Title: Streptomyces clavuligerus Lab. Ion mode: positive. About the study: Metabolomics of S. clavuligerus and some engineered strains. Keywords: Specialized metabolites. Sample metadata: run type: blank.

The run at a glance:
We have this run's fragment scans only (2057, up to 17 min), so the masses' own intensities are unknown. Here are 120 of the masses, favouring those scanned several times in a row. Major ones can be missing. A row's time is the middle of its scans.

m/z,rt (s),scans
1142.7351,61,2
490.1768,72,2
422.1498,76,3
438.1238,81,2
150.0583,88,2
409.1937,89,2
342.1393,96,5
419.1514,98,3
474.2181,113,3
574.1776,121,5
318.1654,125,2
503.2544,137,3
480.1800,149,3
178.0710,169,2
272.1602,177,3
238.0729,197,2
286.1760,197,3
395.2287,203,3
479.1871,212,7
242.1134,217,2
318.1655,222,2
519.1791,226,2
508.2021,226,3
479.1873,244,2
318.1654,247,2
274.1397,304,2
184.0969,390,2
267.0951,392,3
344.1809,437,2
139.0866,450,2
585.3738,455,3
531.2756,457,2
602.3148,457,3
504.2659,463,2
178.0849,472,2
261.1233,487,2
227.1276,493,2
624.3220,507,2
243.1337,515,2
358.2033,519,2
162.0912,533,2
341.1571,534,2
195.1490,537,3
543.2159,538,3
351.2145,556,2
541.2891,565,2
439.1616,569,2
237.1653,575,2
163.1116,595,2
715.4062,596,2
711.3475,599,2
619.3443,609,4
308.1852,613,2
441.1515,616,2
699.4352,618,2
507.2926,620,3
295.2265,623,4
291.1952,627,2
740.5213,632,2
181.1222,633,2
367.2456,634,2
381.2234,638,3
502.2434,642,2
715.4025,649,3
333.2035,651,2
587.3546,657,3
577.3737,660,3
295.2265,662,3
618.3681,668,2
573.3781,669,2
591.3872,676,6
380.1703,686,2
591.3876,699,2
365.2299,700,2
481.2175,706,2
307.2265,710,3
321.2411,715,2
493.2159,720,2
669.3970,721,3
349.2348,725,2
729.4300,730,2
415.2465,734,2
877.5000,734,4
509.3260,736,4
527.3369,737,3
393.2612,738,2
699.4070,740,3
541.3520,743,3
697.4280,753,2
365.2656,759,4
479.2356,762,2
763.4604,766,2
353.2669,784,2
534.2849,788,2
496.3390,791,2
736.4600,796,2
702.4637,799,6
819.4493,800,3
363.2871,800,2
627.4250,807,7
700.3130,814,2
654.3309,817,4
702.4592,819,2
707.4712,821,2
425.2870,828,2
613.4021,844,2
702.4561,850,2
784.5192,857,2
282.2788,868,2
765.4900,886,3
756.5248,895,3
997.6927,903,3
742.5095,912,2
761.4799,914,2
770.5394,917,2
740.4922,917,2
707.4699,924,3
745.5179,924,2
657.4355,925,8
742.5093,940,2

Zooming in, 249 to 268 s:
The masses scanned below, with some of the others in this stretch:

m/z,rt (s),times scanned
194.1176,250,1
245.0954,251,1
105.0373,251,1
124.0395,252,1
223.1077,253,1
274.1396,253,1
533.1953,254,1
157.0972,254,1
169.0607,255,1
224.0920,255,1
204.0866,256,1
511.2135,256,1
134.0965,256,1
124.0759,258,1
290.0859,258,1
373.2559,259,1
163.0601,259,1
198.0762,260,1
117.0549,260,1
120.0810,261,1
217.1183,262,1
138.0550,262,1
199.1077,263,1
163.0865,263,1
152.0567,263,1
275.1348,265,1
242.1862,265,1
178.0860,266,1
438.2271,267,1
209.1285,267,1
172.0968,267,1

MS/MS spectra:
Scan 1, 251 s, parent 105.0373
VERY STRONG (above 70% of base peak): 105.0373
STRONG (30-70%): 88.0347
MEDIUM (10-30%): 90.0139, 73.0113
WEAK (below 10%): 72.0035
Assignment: Ion C4H9OS+, likely [M+H]+ of C4H8OS; structure open. Estimated probability 0.88.
Annotated peaks: 105.0373: C4H9OS+ (precursor) | 73.0113: C3H5S+ loss of CH4O

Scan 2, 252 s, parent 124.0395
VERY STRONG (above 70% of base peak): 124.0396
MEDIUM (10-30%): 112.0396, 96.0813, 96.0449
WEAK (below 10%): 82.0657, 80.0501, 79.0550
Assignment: Ion C6H6NO2+, likely [M+H]+ of C6H5NO2; structure open. Estimated probability 0.77.
Annotated peaks: 124.0396: C6H6NO2+ (precursor) | 96.0449: C5H6NO+ loss of CO | 80.0501: C5H6N+ loss of CO2

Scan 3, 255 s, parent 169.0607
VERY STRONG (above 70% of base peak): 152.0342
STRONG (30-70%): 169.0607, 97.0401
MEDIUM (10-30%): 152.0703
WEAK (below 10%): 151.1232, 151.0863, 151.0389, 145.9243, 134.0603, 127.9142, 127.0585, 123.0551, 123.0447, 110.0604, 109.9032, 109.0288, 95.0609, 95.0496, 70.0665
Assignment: Ion C7H9N2O3+, likely [M+H]+ of C7H8N2O3; structure open. Estimated probability 0.81.
Annotated peaks: 169.0607: C7H9N2O3+ (precursor) | 152.0342: C7H6NO3+ loss of NH3 | 123.0551: C6H7N2O+ loss of CH2O2 | 97.0401: C4H5N2O+ loss of C3H4O2 | 95.0609: C5H7N2+ loss of C2H2O3 | 95.0496: C6H7O+ loss of CH2N2O2

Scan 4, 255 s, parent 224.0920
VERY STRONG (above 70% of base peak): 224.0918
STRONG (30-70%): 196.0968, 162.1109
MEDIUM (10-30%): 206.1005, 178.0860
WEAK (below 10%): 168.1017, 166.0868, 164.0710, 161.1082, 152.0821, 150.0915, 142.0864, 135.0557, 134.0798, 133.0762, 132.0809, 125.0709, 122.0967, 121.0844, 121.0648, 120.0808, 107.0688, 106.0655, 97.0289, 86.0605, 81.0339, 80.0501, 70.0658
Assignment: Ion formula C11H14NO4+; adduct and structure open.

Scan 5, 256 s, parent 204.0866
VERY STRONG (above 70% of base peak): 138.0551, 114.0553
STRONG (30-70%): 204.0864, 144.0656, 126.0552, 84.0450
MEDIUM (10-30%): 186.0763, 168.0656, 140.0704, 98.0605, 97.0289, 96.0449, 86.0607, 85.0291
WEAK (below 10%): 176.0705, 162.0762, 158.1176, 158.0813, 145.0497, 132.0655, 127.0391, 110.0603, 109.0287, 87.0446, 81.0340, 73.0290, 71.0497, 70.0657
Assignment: Likely N-acetylglucosamine, CC(=O)NC1C(O)OC(CO)C(O)C1O or a close isomer (C8H15NO6, [M+H-H2O]+). Estimated probability 0.72.
Candidates, with the chance of each: N-acetylglucosamine, CC(=O)NC1C(O)OC(CO)C(O)C1O as [M+H-H2O]+ (0.18) | N-Acetyl-D-Mannosamine, CC(=O)NC(C=O)C(O)C(O)C(O)CO as [M+H-H2O]+ (0.08) | CC1=NC2C(O1)OC(CO)C(O)C2O as [M+H]+ (0.05) | CC(=O)NC1C(O)C(O)OC(CO)C1O as [M+H-H2O]+ (0.03) | none of these (0.66)
Annotated peaks: 204.0864: C8H14NO5+ (precursor) | 186.0763: C8H12NO4+ loss of H2O | 168.0656: C8H10NO3+ loss of 2 H2O | 162.0762: C6H12NO4+ loss of C2H2O | 158.0813: C7H12NO3+ loss of CH2O2 | 145.0497: C6H9O4+ loss of C2H5NO | 144.0656: C6H10NO3+ loss of C2H4O2 | 140.0704: C7H10NO2+ loss of CH2O2 + H2O | 138.0551: C7H8NO2+ | 132.0655: C5H10NO3+ loss of C3H4O2 | 127.0391: C6H7O3+ loss of C2H7NO2 | 126.0552: C6H8NO2+ loss of C2H6O3 | 114.0553: C5H8NO2+ loss of C3H6O3 | 110.0603: C6H8NO+ loss of C2H6O4 | 109.0287: C6H5O2+ | 98.0605: C5H8NO+ | 97.0289: C5H5O2+ | 96.0449: C5H6NO+ | 87.0446: C4H7O2+ | 86.0607: C4H8NO+ | 85.0291: C4H5O2+ | 84.0450: C4H6NO+ | 81.0340: C5H5O+ | 73.0290: C3H5O2+ | 71.0497: C4H7O+ | 70.0657: C4H8N+

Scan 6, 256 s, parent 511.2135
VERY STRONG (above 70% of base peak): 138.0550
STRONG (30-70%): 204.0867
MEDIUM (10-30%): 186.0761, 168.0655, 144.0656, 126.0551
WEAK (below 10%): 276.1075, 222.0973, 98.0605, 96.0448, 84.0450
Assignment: Ion formula C20H35N2O13+; adduct and structure open. Estimated probability 1.00.
Annotated peaks: 276.1075: C11H18NO7+ | 204.0867: C8H14NO5+ | 186.0761: C8H12NO4+ | 168.0655: C8H10NO3+ | 144.0656: C6H10NO3+ | 138.0550: C7H8NO2+ | 126.0551: C6H8NO2+ | 98.0605: C5H8NO+ | 96.0448: C5H6NO+ | 84.0450: C4H6NO+

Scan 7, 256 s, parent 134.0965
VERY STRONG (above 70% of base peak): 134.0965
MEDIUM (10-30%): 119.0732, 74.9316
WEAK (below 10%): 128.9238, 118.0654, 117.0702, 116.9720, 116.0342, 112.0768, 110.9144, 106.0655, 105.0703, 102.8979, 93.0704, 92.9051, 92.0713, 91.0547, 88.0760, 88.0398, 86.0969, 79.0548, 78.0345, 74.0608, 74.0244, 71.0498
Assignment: [M+H-H2O]+ of C9H13NO, probably Halostachine, CNCC(O)c1ccccc1. Estimated probability 0.77.
Candidates for C9H13NO [M+H-H2O]+, with the chance of each: Halostachine, CNCC(O)c1ccccc1 (0.77) | none of these (0.23)
Annotated peaks: 134.0965: C9H12N+ (precursor) | 119.0732: C8H9N+• | 118.0654: C8H8N+ loss of CH4 | 117.0702: C9H9+ loss of NH3 | 106.0655: C7H8N+ loss of C2H4 | 105.0703: C8H9+ loss of CH3N | 93.0704: C7H9+ loss of C2H3N | 91.0547: C7H7+ benzyl/tropylium | 79.0548: C6H7+ loss of C3H5N | 78.0345: C5H4N+ loss of C4H8

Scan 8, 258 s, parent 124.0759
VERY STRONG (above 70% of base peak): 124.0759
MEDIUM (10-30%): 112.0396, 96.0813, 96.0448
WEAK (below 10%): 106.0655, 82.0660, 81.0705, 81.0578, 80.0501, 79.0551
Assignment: Ion formula C7H10NO+; adduct and structure open. Estimated probability 1.00.
Annotated peaks: 124.0759: C7H10NO+ (precursor) | 96.0813: C6H10N+ loss of CO | 96.0448: C5H6NO+ loss of C2H4 | 82.0660: C5H8N+ loss of C2H2O | 81.0705: C6H9+ loss of HNCO | 80.0501: C5H6N+ loss of C2H4O | 79.0551: C6H7+ loss of CH3NO

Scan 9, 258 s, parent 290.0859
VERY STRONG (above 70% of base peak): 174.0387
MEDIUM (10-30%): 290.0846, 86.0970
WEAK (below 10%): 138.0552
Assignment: Ion C10H13N5NaO4+, likely [M+Na]+ of C10H13N5O4; structure open. Estimated probability 0.97.
Candidates for C10H13N5O4 [M+Na]+, with the chance of each: 2'-Deoxyguanosine, N=c1nc(O)c2ncn(C3CC(O)C(CO)O3)c2[nH]1 (0.17) | Nc1nc(=O)c2ncn(C3OC(CO)CC3O)c2[nH]1 (0.05) | none of these (0.78)
Annotated peaks: 290.0846: C10H13N5NaO4+ (precursor) | 174.0387: C5H5N5NaO+ | 138.0552: C7H8NO2+

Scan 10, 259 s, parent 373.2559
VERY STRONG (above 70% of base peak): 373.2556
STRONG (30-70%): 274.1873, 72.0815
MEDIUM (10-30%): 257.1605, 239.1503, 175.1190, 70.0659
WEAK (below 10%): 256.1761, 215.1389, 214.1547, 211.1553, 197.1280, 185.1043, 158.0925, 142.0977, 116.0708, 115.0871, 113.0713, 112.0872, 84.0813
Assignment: Tentatively Val-Arg-Val, CC(C)C(N)C(=O)NC(CCCN=C(N)N)C(=O)NC(C(=O)O)C(C)C or a related isomer (C16H32N6O4, [M+H]+). Estimated probability 0.51. Class: Polypeptides.
Candidates for C16H32N6O4 [M+H]+, with the chance of each: Val-Arg-Val, CC(C)C(N)C(=O)NC(CCCN=C(N)N)C(=O)NC(C(=O)O)C(C)C (0.35) | none of these (0.65)
Annotated peaks: 373.2556: C16H33N6O4+ (precursor) | 274.1873: C11H24N5O3+ loss of C5H9NO | 257.1605: C11H21N4O3+ | 239.1503: C11H19N4O2+ | 215.1389: C10H19N2O3+ | 214.1547: C10H20N3O2+ | 197.1280: C10H17N2O2+ | 185.1043: C7H13N4O2+ | 175.1190: C6H15N4O2+ | 158.0925: C6H12N3O2+ | 142.0977: C6H12N3O+ | 115.0871: C5H11N2O+ | 112.0872: C5H10N3+ | 84.0813: C5H10N+ | 72.0815: C4H10N+ | 70.0659: C4H8N+

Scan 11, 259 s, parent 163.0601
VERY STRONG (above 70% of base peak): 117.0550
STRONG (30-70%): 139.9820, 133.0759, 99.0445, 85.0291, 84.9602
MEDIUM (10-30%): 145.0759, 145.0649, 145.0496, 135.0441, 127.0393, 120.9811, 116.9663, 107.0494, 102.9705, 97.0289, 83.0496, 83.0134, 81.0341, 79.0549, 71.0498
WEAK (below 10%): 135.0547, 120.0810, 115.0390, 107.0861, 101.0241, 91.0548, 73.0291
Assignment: Ion formula C6H11O5+; adduct and structure open. Estimated probability 1.00.
Annotated peaks: 145.0496: C6H9O4+ loss of H2O | 127.0393: C6H7O3+ loss of 2 H2O | 117.0550: C5H9O3+ loss of CH2O2 | 115.0390: C5H7O3+ loss of CH4O2 | 101.0241: C4H5O3+ loss of C2H6O2 | 99.0445: C5H7O2+ loss of CH2O2 + H2O | 97.0289: C5H5O2+ | 85.0291: C4H5O2+ loss of C2H6O3 | 83.0496: C5H7O+ loss of CH4O4 | 83.0134: C4H3O2+ | 81.0341: C5H5O+ | 73.0291: C3H5O2+ loss of C3H6O3 | 71.0498: C4H7O+ loss of C2H4O4

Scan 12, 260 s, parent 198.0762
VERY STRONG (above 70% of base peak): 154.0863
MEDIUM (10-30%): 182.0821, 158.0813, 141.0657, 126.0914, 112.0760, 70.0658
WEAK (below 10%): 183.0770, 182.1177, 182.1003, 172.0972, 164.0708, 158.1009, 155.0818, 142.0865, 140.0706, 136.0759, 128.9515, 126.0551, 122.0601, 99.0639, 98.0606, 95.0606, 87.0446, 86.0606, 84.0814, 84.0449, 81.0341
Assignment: Ion formula C9H12NO4+; adduct and structure open. Estimated probability 0.99.
Annotated peaks: 154.0863: C8H12NO2+ loss of CO2 | 142.0865: C7H12NO2+ loss of C2O2 | 140.0706: C7H10NO2+ loss of C2H2O2 | 136.0759: C8H10NO+ loss of CH2O3 | 126.0914: C7H12NO+ loss of C2O3 | 126.0551: C6H8NO2+ loss of C3H4O2 | 112.0760: C6H10NO+ loss of C3H2O3 | 98.0606: C5H8NO+ | 87.0446: C4H7O2+ | 86.0606: C4H8NO+ | 84.0814: C5H10N+ | 84.0449: C4H6NO+ | 70.0658: C4H8N+

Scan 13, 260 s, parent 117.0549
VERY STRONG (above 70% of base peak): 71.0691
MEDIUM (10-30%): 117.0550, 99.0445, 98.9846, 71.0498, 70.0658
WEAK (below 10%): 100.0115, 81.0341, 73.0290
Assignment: Mass differences fit H2O to 99.0445, CH2O2 to 71.0498. Small ions: 99.0445 C5H7O2+, 73.0290 C3H5O2+, 71.0498 C4H7O+.

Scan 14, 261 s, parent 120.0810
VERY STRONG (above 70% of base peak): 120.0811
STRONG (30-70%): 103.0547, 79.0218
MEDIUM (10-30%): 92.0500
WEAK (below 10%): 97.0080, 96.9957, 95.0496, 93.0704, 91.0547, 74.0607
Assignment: Ion formula C8H10N+; adduct and structure open. Estimated probability 1.00.
Annotated peaks: 120.0811: C8H10N+ (precursor) | 103.0547: C8H7+ loss of NH3 | 93.0704: C7H9+ loss of HCN | 92.0500: C6H6N+ loss of C2H4 | 91.0547: C7H7+ loss of CH3N

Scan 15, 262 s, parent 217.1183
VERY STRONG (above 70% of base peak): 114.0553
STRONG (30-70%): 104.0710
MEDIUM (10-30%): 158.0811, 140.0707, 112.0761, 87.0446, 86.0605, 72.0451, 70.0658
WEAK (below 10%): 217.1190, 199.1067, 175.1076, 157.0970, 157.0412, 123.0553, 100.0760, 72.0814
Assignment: Ion C9H17N2O4+, likely [M+H]+ of C9H16N2O4; structure open. Estimated probability 0.98.
Candidates for C9H16N2O4 [M+H]+, with the chance of each: 4-(3-acetamidopropanoylamino)butanoic acid, CC(=O)NCCC(=O)NCCCC(=O)O (in silico) (0.16) | 4-(2-acetamidopropanoylamino)butanoic acid, CC(=O)NC(C)C(=O)NCCCC(=O)O (0.05) | none of these (0.79)
Annotated peaks: 217.1190: C9H17N2O4+ (precursor) | 175.1076: C7H15N2O3+ loss of C2H2O | 158.0811: C7H12NO3+ loss of C2H5NO | 140.0707: C7H10NO2+ loss of C2H7NO2 | 114.0553: C5H8NO2+ | 112.0761: C6H10NO+ | 104.0710: C4H10NO2+ | 100.0760: C5H10NO+ | 87.0446: C4H7O2+ | 86.0605: C4H8NO+ | 72.0814: C4H10N+ | 72.0451: C3H6NO+ | 70.0658: C4H8N+

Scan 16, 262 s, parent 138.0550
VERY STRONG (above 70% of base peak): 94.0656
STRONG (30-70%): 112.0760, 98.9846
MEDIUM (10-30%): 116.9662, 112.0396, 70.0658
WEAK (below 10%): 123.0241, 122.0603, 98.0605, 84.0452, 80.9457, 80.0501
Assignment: Ion formula C7H8NO2+; adduct and structure open. Estimated probability 0.94.
Annotated peaks: 112.0396: C5H6NO2+ loss of C2H2 | 94.0656: C6H8N+ loss of CO2 | 84.0452: C4H6NO+ loss of C3H2O

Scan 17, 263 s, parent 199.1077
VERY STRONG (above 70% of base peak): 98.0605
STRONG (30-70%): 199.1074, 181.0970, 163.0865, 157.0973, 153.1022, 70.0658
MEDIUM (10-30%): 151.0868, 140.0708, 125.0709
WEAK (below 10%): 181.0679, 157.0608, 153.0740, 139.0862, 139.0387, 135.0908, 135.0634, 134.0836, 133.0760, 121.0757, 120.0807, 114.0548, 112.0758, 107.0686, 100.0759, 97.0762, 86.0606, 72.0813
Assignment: Ion formula C9H15N2O3+; adduct and structure open. Estimated probability 0.99.
Annotated peaks: 199.1074: C9H15N2O3+ (precursor) | 181.0970: C9H13N2O2+ loss of H2O | 163.0865: C9H11N2O+ loss of 2 H2O | 157.0973: C7H13N2O2+ loss of C2H2O | 157.0608: C6H9N2O3+ loss of C3H6 | 153.1022: C8H13N2O+ loss of CH2O2 | 151.0868: C8H11N2O+ loss of CH4O2 | 140.0708: C7H10NO2+ loss of C2H5NO | 139.0862: C7H11N2O+ loss of C2H4O2 | 139.0387: C7H7O3+ loss of C2H8N2 | 133.0760: C8H9N2+ | 125.0709: C6H9N2O+ loss of C3H6O2 | 121.0757: C7H9N2+ loss of C2H6O3 | 120.0807: C8H10N+ loss of CH5NO3 | 114.0548: C5H8NO2+ loss of C4H7NO | 112.0758: C6H10NO+ loss of C3H5NO2 | 100.0759: C5H10NO+ loss of C4H5NO2 | 98.0605: C5H8NO+ | 97.0762: C5H9N2+ | 86.0606: C4H8NO+ | 72.0813: C4H10N+ | 70.0658: C4H8N+

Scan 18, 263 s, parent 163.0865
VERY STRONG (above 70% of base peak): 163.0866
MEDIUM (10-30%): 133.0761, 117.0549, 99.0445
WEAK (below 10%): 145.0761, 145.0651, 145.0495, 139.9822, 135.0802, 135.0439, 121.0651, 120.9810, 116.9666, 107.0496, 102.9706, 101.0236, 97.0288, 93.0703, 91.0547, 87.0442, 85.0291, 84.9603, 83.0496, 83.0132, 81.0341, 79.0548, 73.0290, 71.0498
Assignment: Best ion formula, uncertain: C9H11N2O+.

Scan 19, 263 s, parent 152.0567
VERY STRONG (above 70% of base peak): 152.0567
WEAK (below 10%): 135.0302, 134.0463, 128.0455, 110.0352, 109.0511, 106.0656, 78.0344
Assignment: Level 2: guanine | C5H5N5O | [M+H]+ | Nc1nc(=O)c2[nH]cnc2[nH]1.
Annotated peaks: 152.0567: C5H6N5O+ (precursor) | 135.0302: C5H3N4O+ loss of NH3 | 134.0463: C5H4N5+ loss of H2O | 110.0352: C4H4N3O+ loss of CH2N2 | 109.0511: C4H5N4+ loss of HNCO

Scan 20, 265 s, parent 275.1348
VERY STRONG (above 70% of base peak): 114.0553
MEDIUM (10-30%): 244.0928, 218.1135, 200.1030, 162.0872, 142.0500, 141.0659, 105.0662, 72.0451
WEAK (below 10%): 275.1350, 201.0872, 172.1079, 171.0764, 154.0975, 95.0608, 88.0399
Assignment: Ion C10H19N4O5+, likely [M+H]+ of C10H18N4O5; structure open. Estimated probability 0.99.
Annotated peaks: 275.1350: C10H19N4O5+ (precursor) | 244.0928: C9H14N3O5+ loss of CH5N | 218.1135: C8H16N3O4+ loss of C2H3NO | 201.0872: C8H13N2O4+ loss of C2H6N2O | 200.1030: C8H14N3O3+ loss of C2H5NO2 | 171.0764: C7H11N2O3+ | 162.0872: C5H12N3O3+ | 154.0975: C7H12N3O+ | 142.0500: C6H8NO3+ | 141.0659: C6H9N2O2+ | 114.0553: C5H8NO2+ | 105.0662: C3H9N2O2+ | 88.0399: C3H6NO2+ | 72.0451: C3H6NO+

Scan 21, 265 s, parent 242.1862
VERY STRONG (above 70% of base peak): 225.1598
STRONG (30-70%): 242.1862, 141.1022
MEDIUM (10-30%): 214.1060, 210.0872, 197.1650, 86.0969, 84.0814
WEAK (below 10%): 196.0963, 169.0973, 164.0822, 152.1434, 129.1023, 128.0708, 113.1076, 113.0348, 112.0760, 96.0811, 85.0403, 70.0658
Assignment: Ion C12H24N3O2+, likely [M+H]+ of C12H23N3O2; structure open. Estimated probability 0.72.
Candidates for C12H23N3O2 [M+H]+, with the chance of each: 3-(4-aminobutyl)-6-(2-methylpropyl)piperazine-2,5-dione, CC(C)CC1NC(=O)C(CCCCN)NC1=O (0.40) | 3-(4-aminobutyl)-6-[(2S)-butan-2-yl]piperazine-2,5-dione, CCC(C)C1NC(=O)C(CCCCN)NC1=O (in silico) (0.10) | none of these (0.50)
Annotated peaks: 242.1862: C12H24N3O2+ (precursor) | 225.1598: C12H21N2O2+ loss of NH3 | 197.1650: C11H21N2O+ loss of CH3NO | 152.1434: C10H18N+ loss of C2H6N2O2 | 141.1022: C7H13N2O+ | 129.1023: C6H13N2O+ | 113.1076: C6H13N2+ | 112.0760: C6H10NO+ | 86.0969: C5H12N+ | 85.0403: C3H5N2O+ | 84.0814: C5H10N+ | 70.0658: C4H8N+

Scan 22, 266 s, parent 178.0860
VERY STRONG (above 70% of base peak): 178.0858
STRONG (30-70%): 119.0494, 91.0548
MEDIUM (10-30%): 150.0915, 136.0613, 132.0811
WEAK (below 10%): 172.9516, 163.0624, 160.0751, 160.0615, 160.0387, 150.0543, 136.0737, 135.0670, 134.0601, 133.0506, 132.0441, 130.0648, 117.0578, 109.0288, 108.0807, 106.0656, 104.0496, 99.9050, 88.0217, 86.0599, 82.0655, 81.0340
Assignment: Ion formula C10H12NO2+; adduct and structure open. Estimated probability 1.00.
Candidates, with the chance of each: N-Acetyldopamine, CC(=O)NCCc1ccc(O)c(O)c1 as [M+H-H2O]+ (0.26) | 4-methyl-5-(2-methyl-1,3-oxazol-4-yl)penta-2,4-dienal, CC(C=CC=O)=Cc1coc(C)n1 as [M+H]+ (0.08) | CN1CC23CC1C=CC2=CC(=O)O3 as [M+H]+ (0.06) | none of these (0.60)
Annotated peaks: 178.0858: C10H12NO2+ (precursor) | 163.0624: C9H9NO2+• | 160.0751: C10H10NO+ loss of H2O | 150.0915: C9H12NO+ loss of CO | 150.0543: C8H8NO2+ loss of C2H4 | 134.0601: C8H8NO+ loss of C2H4O | 132.0811: C9H10N+ loss of CH2O2 | 132.0441: C8H6NO+ loss of C2H6O | 130.0648: C9H8N+ loss of CH4O2 | 119.0494: C8H7O+ loss of C2H5NO | 109.0288: C6H5O2+ loss of C4H7N | 108.0807: C7H10N+ loss of C3H2O2 | 106.0656: C7H8N+ loss of C3H4O2 | 104.0496: C7H6N+ loss of C3H6O2 | 91.0548: C7H7+ loss of C3H5NO2 | 86.0599: C4H8NO+ loss of C6H4O | 82.0655: C5H8N+ loss of C5H4O2 | 81.0340: C5H5O+ loss of C5H7NO

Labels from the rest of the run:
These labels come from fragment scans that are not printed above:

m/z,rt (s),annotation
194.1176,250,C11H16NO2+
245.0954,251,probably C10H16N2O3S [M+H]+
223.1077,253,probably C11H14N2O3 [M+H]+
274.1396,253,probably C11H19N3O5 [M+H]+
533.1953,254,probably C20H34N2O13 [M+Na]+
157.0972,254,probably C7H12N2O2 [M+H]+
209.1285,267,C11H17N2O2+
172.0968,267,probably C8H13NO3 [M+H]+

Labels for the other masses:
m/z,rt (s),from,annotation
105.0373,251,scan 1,probably C4H8OS [M+H]+
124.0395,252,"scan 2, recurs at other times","probably C6H5NO2 [M+H]+ (perhaps background, or a peak's tail)"
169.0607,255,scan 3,probably C7H8N2O3 [M+H]+
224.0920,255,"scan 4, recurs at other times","probably C11H14NO4+ (perhaps background, or a peak's tail)"
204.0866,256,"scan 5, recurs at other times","likely N-acetylglucosamine or an isomer, C8H15NO6 [M+H-H2O]+ (perhaps background, or a peak's tail)"
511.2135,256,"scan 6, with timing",probably [M+H]+ of the molecule that gives 533.1953 (C20H34N2O13)
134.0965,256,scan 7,"likely Halostachine, C9H13NO [M+H-H2O]+"
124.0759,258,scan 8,C7H10NO+
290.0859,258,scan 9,probably C10H13N5O4 [M+Na]+
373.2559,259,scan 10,"tentatively Val-Arg-Val or an isomer, C16H32N6O4 [M+H]+"
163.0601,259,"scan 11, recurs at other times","C6H11O5+ (perhaps background, or a peak's tail)"
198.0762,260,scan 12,C9H12NO4+
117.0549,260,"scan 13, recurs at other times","unknown (perhaps background, or a peak's tail)"
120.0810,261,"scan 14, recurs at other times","C8H10N+ (perhaps background, or a peak's tail)"
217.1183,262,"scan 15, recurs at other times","probably C9H16N2O4 [M+H]+ (perhaps background, or a peak's tail)"
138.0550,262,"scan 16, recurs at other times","C7H8NO2+ (perhaps background, or a peak's tail)"
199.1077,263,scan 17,C9H15N2O3+
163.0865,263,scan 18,tentatively C9H11N2O+
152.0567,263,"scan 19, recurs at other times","putatively guanine, C5H5N5O [M+H]+ (perhaps background, or a peak's tail)"
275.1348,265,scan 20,probably C10H18N4O5 [M+H]+
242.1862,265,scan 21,probably C12H23N3O2 [M+H]+
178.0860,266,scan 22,C10H12NO2+
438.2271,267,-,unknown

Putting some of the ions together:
- At 254 s, 2 masses probably come from one molecule, C20H34N2O13: 533.1953 [M+Na]+ and 511.2135 [M+H]+.